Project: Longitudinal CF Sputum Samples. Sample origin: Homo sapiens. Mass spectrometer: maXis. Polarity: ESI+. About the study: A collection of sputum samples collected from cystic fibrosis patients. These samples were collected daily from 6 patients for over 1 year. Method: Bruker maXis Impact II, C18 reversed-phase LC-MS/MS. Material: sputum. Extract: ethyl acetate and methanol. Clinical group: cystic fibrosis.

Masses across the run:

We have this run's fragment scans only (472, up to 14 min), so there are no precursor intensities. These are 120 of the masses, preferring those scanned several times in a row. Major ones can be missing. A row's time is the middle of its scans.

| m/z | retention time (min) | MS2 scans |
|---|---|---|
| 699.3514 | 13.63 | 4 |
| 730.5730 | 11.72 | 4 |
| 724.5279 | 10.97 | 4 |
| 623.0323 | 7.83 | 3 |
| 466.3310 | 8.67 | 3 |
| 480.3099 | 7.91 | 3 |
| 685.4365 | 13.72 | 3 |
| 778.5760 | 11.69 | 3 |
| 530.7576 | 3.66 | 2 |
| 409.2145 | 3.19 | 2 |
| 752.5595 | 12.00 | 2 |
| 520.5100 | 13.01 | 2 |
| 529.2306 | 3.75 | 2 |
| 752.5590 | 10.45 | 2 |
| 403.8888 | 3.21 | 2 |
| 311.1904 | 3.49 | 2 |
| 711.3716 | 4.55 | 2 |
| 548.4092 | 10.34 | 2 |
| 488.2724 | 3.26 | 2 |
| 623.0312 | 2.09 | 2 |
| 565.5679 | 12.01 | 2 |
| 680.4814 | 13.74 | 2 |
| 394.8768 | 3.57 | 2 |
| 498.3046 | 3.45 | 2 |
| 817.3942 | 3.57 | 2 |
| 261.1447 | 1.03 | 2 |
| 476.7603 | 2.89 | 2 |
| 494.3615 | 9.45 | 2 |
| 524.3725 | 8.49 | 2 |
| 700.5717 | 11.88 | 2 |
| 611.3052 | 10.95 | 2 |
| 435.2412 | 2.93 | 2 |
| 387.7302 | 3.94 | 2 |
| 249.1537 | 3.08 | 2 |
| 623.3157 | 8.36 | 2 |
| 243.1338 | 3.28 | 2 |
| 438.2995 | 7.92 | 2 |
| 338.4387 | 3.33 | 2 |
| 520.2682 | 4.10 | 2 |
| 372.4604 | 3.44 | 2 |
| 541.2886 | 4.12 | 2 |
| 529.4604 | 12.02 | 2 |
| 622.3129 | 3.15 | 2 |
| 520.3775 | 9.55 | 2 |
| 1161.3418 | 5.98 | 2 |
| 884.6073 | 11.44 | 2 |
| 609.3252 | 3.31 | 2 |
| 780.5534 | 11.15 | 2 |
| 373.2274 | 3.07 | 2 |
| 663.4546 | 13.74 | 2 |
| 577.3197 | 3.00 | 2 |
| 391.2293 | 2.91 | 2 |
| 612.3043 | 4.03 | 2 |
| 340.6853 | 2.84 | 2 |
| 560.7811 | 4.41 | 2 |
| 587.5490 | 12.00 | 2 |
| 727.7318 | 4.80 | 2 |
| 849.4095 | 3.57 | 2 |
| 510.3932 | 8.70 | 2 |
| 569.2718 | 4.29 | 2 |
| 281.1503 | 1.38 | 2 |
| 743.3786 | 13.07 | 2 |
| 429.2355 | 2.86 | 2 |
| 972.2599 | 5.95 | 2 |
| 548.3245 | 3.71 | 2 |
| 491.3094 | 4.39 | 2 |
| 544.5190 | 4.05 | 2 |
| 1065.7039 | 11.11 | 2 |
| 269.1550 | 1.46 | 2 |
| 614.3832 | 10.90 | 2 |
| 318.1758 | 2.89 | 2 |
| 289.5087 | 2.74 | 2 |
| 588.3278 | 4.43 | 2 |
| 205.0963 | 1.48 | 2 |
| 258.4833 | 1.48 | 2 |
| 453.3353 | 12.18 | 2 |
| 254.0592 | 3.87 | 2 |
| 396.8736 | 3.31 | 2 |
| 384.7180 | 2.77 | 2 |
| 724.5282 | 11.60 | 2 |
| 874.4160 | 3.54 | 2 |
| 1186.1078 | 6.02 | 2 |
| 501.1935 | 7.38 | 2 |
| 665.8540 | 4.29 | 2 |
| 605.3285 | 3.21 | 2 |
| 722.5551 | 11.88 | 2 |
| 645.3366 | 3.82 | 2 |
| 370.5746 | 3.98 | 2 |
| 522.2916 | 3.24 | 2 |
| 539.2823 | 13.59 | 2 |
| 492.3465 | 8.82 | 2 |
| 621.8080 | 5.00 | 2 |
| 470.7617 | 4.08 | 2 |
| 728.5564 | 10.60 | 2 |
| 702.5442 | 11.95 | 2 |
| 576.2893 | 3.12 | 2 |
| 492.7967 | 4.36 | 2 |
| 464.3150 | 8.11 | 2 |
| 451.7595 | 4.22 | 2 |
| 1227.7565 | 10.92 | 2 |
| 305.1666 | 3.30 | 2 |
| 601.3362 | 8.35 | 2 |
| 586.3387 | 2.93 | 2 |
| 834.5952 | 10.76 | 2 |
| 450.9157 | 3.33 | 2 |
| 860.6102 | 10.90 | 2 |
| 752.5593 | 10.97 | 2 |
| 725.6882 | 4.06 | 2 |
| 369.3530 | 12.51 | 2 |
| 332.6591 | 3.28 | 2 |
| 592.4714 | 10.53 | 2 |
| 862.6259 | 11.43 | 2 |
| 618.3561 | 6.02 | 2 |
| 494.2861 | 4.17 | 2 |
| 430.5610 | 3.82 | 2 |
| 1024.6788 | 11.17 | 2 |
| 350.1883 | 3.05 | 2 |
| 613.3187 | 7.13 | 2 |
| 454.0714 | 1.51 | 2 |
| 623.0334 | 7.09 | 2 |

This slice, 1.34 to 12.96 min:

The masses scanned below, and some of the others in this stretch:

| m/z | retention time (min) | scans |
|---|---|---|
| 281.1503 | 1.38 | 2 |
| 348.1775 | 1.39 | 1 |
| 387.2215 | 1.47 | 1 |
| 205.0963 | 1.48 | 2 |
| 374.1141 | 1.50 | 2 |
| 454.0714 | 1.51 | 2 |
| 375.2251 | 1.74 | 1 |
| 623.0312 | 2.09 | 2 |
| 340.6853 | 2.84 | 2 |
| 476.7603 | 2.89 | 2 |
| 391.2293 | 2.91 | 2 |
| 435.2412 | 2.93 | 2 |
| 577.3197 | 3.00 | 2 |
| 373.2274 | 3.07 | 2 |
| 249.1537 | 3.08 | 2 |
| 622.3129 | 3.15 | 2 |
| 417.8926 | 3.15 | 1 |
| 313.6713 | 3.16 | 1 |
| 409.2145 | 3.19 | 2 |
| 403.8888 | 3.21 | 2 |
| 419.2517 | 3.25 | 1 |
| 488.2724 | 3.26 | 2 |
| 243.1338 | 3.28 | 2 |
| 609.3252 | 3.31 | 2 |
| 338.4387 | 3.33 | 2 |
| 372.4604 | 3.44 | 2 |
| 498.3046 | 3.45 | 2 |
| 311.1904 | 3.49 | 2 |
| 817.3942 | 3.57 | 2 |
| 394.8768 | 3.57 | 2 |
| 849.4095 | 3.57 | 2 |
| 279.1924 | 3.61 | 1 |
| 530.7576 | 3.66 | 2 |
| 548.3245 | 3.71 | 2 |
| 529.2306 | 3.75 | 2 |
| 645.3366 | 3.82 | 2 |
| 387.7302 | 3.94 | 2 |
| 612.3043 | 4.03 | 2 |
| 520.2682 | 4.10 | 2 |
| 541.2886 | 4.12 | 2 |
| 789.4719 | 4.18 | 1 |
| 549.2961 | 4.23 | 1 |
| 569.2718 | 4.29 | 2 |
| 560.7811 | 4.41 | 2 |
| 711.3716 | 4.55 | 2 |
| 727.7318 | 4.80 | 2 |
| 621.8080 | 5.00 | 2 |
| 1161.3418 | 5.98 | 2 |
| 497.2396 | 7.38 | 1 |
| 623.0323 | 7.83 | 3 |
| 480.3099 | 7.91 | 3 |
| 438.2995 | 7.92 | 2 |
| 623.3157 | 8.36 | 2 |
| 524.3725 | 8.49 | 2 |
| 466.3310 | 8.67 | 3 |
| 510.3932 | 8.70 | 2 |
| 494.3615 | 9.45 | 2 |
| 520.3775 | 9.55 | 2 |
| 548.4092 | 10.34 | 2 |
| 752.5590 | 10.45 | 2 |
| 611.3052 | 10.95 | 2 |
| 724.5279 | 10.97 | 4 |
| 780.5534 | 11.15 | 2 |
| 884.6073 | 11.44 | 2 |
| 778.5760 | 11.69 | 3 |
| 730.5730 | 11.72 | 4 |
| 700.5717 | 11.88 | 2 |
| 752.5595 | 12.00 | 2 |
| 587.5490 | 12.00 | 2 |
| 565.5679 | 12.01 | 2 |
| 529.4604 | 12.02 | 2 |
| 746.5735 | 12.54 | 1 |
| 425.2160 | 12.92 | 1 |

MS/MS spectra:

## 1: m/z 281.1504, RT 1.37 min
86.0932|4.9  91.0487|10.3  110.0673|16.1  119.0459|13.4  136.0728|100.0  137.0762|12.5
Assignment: Ion C14H21N2O4+, likely [M+H]+ of C14H20N2O4; structure open. A better scan would help confirm this.
Candidates for C14H20N2O4 [M+H]+, with the chance of each: Tyrosyl-Valine, CC(C)C(NC(=O)C(N)Cc1ccc(O)cc1)C(=O)O: 0.22 | none of these: 0.78
Peak formulas, by exact mass: 119.0459: C3H7N2O3+ (loss of C11H14O)

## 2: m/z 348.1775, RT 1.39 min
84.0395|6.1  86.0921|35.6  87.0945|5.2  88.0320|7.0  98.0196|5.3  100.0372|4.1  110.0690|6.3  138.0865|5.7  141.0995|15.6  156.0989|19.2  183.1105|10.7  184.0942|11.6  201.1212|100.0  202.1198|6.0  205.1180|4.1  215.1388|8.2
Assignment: Ion C14H26N3O7+, likely [M+H]+ of C14H25N3O7; structure open.

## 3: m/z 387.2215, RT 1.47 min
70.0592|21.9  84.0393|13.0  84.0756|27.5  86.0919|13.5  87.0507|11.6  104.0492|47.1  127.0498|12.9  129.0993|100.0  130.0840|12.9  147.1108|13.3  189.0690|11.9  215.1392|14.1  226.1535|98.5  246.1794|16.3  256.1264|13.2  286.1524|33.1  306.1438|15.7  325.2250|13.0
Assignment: Fragments with one fitting formula: 127.0498 C5H7N2O2+, 104.0492 C7H6N+.

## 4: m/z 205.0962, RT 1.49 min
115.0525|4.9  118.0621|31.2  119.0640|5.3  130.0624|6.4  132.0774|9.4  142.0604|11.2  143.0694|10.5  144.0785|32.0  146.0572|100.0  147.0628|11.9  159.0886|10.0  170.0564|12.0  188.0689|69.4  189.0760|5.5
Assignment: Tentative formulas, best first: C9H14N2NaO2+ 0.13. Precursor loses NH3 to 188.0689.

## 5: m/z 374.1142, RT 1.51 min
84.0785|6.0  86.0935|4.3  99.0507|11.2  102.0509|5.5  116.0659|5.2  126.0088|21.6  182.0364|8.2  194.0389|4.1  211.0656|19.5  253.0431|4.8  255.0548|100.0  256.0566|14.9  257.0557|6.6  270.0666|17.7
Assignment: Tentatively CC(N)C(NC(=O)C(=NOC(C)(C)C(=O)O)c1csc(N)n1)C(=O)O (C13H19N5O6S, [M+H]+). Likely class: Carboxylic acids and derivatives.
Candidates for C13H19N5O6S [M+H]+, with the chance of each: CC(N)C(NC(=O)C(=NOC(C)(C)C(=O)O)c1csc(N)n1)C(=O)O: 0.65 | none of these: 0.35
Peak formulas, by exact mass: 194.0389: C8H8N3OS+ (loss of C5H12N2O5) | 211.0656: C8H11N4OS+ (loss of C5H9NO5) | 255.0548: C9H11N4O3S+ (loss of C4H9NO3) | 257.0557: C5H13N4O6S+ (loss of C8H7N) | 270.0666: C9H12N5O3S+ (loss of C4H8O3)

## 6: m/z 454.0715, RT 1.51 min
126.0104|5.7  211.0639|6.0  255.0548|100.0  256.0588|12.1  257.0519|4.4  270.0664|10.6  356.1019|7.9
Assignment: Ion formula probably C13H20N5O9S2+.
Candidates for C13H19N5O9S2 [M+H]+, with the chance of each: SQ 26, CC(NS(=O)(=O)O)C(NC(=O)C(=NOC(C)(C)C(=O)O)c1csc(N)n1)C(=O)O: 0.49 | none of these: 0.51
Peak formulas, by exact mass: 255.0548: C9H11N4O3S+ (loss of C4H9NO6S) | 270.0664: C9H12N5O3S+ (loss of C4H8O6S) | 356.1019: C13H18N5O5S+ (loss of H2O4S)

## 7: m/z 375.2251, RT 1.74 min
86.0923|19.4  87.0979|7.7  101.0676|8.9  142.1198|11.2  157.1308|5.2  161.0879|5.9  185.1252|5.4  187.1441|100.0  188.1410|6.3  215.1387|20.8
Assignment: Ion formula probably C16H31N4O6+. This ion alone may not settle the call.
Peak formulas, by exact mass: 187.1441: C9H19N2O2+ (loss of C7H12N2O4) | 215.1387: C10H19N2O3+ (loss of C6H12N2O3)

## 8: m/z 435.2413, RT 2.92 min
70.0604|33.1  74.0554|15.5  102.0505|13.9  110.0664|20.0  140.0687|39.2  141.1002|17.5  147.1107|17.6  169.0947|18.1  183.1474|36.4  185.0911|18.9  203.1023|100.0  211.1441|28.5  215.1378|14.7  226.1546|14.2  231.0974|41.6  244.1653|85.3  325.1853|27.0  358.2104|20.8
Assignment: Likely magnesium adduct ion: MgC15H38N3O8Na+.

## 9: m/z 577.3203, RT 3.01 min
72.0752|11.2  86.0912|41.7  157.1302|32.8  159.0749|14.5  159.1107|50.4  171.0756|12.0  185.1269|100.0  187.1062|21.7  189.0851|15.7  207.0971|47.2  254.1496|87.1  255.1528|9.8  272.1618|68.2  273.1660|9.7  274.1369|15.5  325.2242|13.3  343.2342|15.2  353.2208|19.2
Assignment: Ion C24H45N6O10+, likely [M+H]+ of C24H44N6O10; structure open.
Peak formulas, by exact mass: 171.0756: C7H11N2O3+ | 207.0971: C7H15N2O5+ | 254.1496: C12H20N3O3+ | 274.1369: C6H20N5O7+ | 325.2242: C16H29N4O3+ | 343.2342: C16H31N4O4+ | 353.2208: C22H29N2O2+

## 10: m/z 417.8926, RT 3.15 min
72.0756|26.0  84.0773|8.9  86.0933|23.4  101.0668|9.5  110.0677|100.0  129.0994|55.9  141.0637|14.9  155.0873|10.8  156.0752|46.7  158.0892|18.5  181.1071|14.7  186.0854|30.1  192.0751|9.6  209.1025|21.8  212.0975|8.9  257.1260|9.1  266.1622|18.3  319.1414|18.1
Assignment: Unknown.

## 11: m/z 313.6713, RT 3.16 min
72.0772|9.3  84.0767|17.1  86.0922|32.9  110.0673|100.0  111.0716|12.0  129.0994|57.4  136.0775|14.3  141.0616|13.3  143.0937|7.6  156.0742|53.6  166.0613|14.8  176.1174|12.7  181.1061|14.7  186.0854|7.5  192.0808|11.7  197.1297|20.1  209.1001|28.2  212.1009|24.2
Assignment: Unknown.

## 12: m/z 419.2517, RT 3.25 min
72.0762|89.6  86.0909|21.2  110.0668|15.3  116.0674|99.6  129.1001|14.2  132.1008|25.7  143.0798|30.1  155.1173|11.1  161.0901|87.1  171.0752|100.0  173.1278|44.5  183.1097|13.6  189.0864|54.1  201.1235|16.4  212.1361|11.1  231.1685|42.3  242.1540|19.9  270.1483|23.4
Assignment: Composition C18H35N4O7+; not identified further. A better scan would help confirm this.

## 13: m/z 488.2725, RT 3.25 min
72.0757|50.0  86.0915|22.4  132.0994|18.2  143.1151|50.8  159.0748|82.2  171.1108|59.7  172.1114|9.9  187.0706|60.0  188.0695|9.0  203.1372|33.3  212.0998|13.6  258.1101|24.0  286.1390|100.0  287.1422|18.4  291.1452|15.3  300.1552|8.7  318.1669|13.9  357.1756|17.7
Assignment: Ion formula probably C21H38N5O8+.
Peak formulas, by exact mass: 187.0706: C7H11N2O4+ | 286.1390: C12H20N3O5+ | 291.1452: C13H23O7+ (loss of C8H15N5O) | 300.1552: C13H22N3O5+ (loss of C8H16N2O3) | 318.1669: C13H24N3O6+ (loss of C8H14N2O2) | 357.1756: C15H25N4O6+ (loss of C6H13NO2)

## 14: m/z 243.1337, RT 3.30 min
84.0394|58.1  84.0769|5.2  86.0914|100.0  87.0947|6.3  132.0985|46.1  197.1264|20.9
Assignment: Ion formula probably C11H19N2O4+. A better scan would help confirm this. Some main peaks are unassigned, so the spectrum may be mixed.

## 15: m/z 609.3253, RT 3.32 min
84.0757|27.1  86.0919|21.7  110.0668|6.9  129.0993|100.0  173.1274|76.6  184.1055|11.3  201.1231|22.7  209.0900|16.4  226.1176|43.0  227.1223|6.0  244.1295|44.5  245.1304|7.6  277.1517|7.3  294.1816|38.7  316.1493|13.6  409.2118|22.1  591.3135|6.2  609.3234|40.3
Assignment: Ion C28H45N6O9+, likely [M+H]+ of C28H44N6O9; structure open.
Candidates for C28H44N6O9 [M+H]+, with the chance of each: CC(C)CC(NC(=O)C(N)CO)C(=O)NC(CC(=O)O)C(=O)NC(CCCCN)C(=O)NC(Cc1ccccc1)C(=O)O (in silico): 0.07 | CCC(C)C(NC(=O)C(N)CO)C(=O)NC(CC(=O)O)C(=O)NC(CCCCN)C(=O)NC(Cc1ccccc1)C(=O)O (in silico): 0.06 | none of these: 0.87
Peak formulas, by exact mass: 201.1231: C9H17N2O3+ | 226.1176: C8H14N6O2+• | 244.1295: C10H18N3O4+ | 277.1517: C10H21N4O5+ | 294.1816: C15H24N3O3+ | 591.3135: C28H43N6O8+ (loss of H2O) | 609.3234: precursor

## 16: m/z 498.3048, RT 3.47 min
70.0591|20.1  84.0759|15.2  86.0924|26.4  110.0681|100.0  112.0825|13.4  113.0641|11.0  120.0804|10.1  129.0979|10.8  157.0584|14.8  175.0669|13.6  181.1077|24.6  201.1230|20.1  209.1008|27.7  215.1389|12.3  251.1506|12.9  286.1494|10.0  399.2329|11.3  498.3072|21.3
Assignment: Composition C22H40N7O6+; not identified further. A better scan would help confirm this.

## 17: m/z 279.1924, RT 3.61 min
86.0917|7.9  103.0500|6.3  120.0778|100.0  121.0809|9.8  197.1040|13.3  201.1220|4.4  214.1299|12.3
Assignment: Tentative formulas, best first: C12H27N2O5+ 0.19. Fragments with one fitting formula: 103.0500 C3H7N2O2+.

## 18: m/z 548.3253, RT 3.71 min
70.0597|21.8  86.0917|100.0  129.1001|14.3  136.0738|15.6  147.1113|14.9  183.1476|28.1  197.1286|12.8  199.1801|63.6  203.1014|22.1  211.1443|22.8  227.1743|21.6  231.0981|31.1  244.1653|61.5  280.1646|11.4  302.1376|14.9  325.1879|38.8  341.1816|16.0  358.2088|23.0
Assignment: Ion formula probably C27H50NO8S+. This spectrum alone may not be enough to confirm it. Some main peaks are unassigned, so the spectrum may be mixed.

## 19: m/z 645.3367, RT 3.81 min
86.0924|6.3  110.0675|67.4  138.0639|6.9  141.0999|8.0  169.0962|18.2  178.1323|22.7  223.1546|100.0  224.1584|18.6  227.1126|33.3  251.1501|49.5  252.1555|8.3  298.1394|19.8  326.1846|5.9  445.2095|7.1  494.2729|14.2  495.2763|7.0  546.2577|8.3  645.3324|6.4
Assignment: Ion formula probably C30H45N8O8+.
Peak formulas, by exact mass: 169.0962: C6H11N5O+• | 227.1126: C8H19O7+ | 298.1394: C13H20N3O5+ | 445.2095: C22H29N4O6+ | 546.2577: C26H36N5O8+ (loss of C4H9N3) | 645.3324: precursor

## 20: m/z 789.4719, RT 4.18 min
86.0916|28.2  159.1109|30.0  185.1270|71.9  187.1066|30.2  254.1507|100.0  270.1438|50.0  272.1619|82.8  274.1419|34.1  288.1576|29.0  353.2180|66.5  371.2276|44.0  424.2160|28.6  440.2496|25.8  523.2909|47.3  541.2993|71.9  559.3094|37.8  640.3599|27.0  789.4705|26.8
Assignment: Tentatively CC(C)CC(N)C(=O)NC(C)C(=O)NC(CO)C(=O)NC(C(=O)NC(CO)C(=O)NC(C(=O)NC(C(=O)NC(CC(C)C)C(=O)O)C(C)C)C(C)O)C(C)C or a related isomer (C35H64N8O12, [M+H]+).
Candidates for C35H64N8O12 [M+H]+, with the chance of each: CC(C)CC(N)C(=O)NC(C)C(=O)NC(CO)C(=O)NC(C(=O)NC(CO)C(=O)NC(C(=O)NC(C(=O)NC(CC(C)C)C(=O)O)C(C)C)C(C)O)C(C)C: 0.36 | none of these: 0.64
Peak formulas, by exact mass: 254.1507: C12H20N3O3+ | 274.1419: C12H16N7O+ | 288.1576: C13H18N7O+ | 523.2909: C28H43O9+ | 789.4705: precursor

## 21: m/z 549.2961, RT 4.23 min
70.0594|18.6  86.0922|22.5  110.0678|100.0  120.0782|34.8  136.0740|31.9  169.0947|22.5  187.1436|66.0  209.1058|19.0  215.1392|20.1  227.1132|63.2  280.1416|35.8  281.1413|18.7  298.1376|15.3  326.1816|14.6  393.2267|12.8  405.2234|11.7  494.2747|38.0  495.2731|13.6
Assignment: Not annotated.

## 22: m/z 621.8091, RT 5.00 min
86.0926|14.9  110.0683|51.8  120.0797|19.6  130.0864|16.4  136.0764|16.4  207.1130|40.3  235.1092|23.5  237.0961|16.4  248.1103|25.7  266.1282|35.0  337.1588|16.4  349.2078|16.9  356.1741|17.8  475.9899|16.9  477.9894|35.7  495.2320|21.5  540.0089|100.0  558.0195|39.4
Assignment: Fragments with one fitting formula: 136.0764 C8H10NO+, 130.0864 C6H12NO2+. Possible markers: 136.0764 (tyrosine immonium).

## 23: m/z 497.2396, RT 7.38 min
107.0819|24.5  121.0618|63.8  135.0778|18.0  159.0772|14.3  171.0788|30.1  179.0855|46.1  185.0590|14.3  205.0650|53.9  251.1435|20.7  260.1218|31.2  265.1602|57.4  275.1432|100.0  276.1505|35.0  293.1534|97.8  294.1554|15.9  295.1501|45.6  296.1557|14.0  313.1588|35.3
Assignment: Fragments with one fitting formula: 107.0819 C3H11N2O2+.

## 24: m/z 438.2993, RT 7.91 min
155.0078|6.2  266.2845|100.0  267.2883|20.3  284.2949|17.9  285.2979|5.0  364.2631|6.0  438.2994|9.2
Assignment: A weak lead: LPE O-16:1, C21H44NO6P, [M+H]+. This ion alone may not settle the call.
Peak formulas, by exact mass: 266.2845: C18H36N+ (loss of C3H9O6P) | 284.2949: C18H38NO+ (loss of C3H7O5P) | 438.2994: precursor

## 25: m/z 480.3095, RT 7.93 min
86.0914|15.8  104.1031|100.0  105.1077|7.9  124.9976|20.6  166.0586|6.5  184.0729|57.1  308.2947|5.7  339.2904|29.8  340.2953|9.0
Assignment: Composition C23H47NO7P+; not identified further. A better scan would help confirm this. Some main peaks are unassigned, so the spectrum may be mixed.

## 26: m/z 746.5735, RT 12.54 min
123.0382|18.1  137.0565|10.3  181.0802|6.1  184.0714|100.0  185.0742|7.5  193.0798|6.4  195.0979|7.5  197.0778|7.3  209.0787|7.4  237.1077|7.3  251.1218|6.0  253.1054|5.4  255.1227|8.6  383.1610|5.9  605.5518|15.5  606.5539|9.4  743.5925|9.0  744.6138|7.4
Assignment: Ion formula probably C41H81NO8P+.

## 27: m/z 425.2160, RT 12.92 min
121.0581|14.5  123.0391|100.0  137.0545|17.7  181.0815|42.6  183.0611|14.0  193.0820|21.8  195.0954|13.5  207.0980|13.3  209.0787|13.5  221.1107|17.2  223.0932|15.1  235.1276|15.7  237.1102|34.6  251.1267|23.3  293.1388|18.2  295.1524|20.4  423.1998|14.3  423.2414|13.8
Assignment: Ion formula probably C20H34NaO8+. This spectrum alone may not be enough to confirm it.

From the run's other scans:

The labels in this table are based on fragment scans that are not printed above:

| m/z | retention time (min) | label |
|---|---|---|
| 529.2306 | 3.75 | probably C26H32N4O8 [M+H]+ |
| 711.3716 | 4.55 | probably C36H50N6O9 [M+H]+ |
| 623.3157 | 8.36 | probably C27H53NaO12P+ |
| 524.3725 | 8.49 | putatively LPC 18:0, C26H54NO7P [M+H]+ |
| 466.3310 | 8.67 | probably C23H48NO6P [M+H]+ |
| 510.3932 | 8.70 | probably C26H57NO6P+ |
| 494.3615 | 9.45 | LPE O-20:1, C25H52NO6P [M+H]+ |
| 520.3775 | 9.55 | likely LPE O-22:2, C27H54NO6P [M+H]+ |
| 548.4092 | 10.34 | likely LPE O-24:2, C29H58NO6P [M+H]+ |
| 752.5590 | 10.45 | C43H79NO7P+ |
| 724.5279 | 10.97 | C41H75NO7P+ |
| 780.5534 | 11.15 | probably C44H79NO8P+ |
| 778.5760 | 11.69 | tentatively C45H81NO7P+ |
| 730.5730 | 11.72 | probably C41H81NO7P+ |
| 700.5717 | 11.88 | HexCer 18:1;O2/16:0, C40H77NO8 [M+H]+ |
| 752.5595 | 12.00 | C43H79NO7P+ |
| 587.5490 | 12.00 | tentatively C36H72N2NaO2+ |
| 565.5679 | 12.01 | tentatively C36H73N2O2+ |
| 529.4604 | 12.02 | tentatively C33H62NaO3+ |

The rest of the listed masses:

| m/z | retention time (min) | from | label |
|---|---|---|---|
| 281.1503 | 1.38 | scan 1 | probably C14H20N2O4 [M+H]+ |
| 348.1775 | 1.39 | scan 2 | probably C14H25N3O7 [M+H]+ |
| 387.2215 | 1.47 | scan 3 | unlabelled |
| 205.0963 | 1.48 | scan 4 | unlabelled |
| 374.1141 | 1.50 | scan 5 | tentatively CC(N)C(NC(=O)C(=NOC(C)(C)C(=O)O)c1csc(N)n1)C(=O)O, C13H19N5O6S [M+H]+ |
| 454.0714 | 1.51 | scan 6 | tentatively C13H20N5O9S2+ |
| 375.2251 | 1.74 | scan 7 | tentatively C16H31N4O6+ |
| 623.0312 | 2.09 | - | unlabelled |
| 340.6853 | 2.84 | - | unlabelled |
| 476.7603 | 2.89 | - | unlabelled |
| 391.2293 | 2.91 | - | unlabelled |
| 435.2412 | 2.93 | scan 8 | probably a magnesium adduct ion |
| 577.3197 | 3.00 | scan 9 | probably C24H44N6O10 [M+H]+ |
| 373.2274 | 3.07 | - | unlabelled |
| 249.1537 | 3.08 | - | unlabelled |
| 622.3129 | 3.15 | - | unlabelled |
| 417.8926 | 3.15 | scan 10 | unlabelled |
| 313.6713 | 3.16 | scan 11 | unlabelled |
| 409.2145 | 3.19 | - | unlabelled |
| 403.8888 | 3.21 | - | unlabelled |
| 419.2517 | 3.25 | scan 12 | probably C18H35N4O7+ |
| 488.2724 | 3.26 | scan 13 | tentatively C21H38N5O8+ |
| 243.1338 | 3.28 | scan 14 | tentatively C11H19N2O4+ (the spectrum may be mixed) |
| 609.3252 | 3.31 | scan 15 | probably C28H44N6O9 [M+H]+ |
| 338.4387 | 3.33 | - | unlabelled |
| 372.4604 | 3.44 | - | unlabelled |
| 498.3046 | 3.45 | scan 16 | probably C22H40N7O6+ |
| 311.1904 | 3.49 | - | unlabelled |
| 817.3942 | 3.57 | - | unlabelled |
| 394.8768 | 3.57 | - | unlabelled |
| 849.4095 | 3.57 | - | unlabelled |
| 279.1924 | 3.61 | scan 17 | unlabelled |
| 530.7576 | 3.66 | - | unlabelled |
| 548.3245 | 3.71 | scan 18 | tentatively C27H50NO8S+ (the spectrum may be mixed) |
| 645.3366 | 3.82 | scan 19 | tentatively C30H45N8O8+ |
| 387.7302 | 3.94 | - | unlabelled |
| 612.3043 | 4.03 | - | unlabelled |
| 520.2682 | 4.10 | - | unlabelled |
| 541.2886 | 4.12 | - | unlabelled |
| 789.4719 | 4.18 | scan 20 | tentatively CC(C)CC(N)C(=O)NC(C)C(=O)NC(CO)C(=O)NC(C(=O)NC(CO)C(=O)NC(C(=O)NC(C(=O)NC(CC(C)C)C(=O)O)C(C)C)C(C)O)C(C)C or an isomer, C35H64N8O12 [M+H]+ |
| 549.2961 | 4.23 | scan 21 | unlabelled |
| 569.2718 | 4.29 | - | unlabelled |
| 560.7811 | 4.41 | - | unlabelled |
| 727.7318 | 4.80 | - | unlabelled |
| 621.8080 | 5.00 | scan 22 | unlabelled |
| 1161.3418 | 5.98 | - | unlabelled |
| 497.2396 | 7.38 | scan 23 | unlabelled |
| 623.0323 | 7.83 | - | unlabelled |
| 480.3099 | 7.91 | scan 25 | probably C23H47NO7P+ (the spectrum may be mixed) |
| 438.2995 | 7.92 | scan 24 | tentatively LPE O-16:1, C21H44NO6P [M+H]+ |
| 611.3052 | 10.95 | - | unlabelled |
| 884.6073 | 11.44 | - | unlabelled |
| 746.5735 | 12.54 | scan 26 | tentatively C41H81NO8P+ |
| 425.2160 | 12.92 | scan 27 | tentatively C20H34NaO8+ |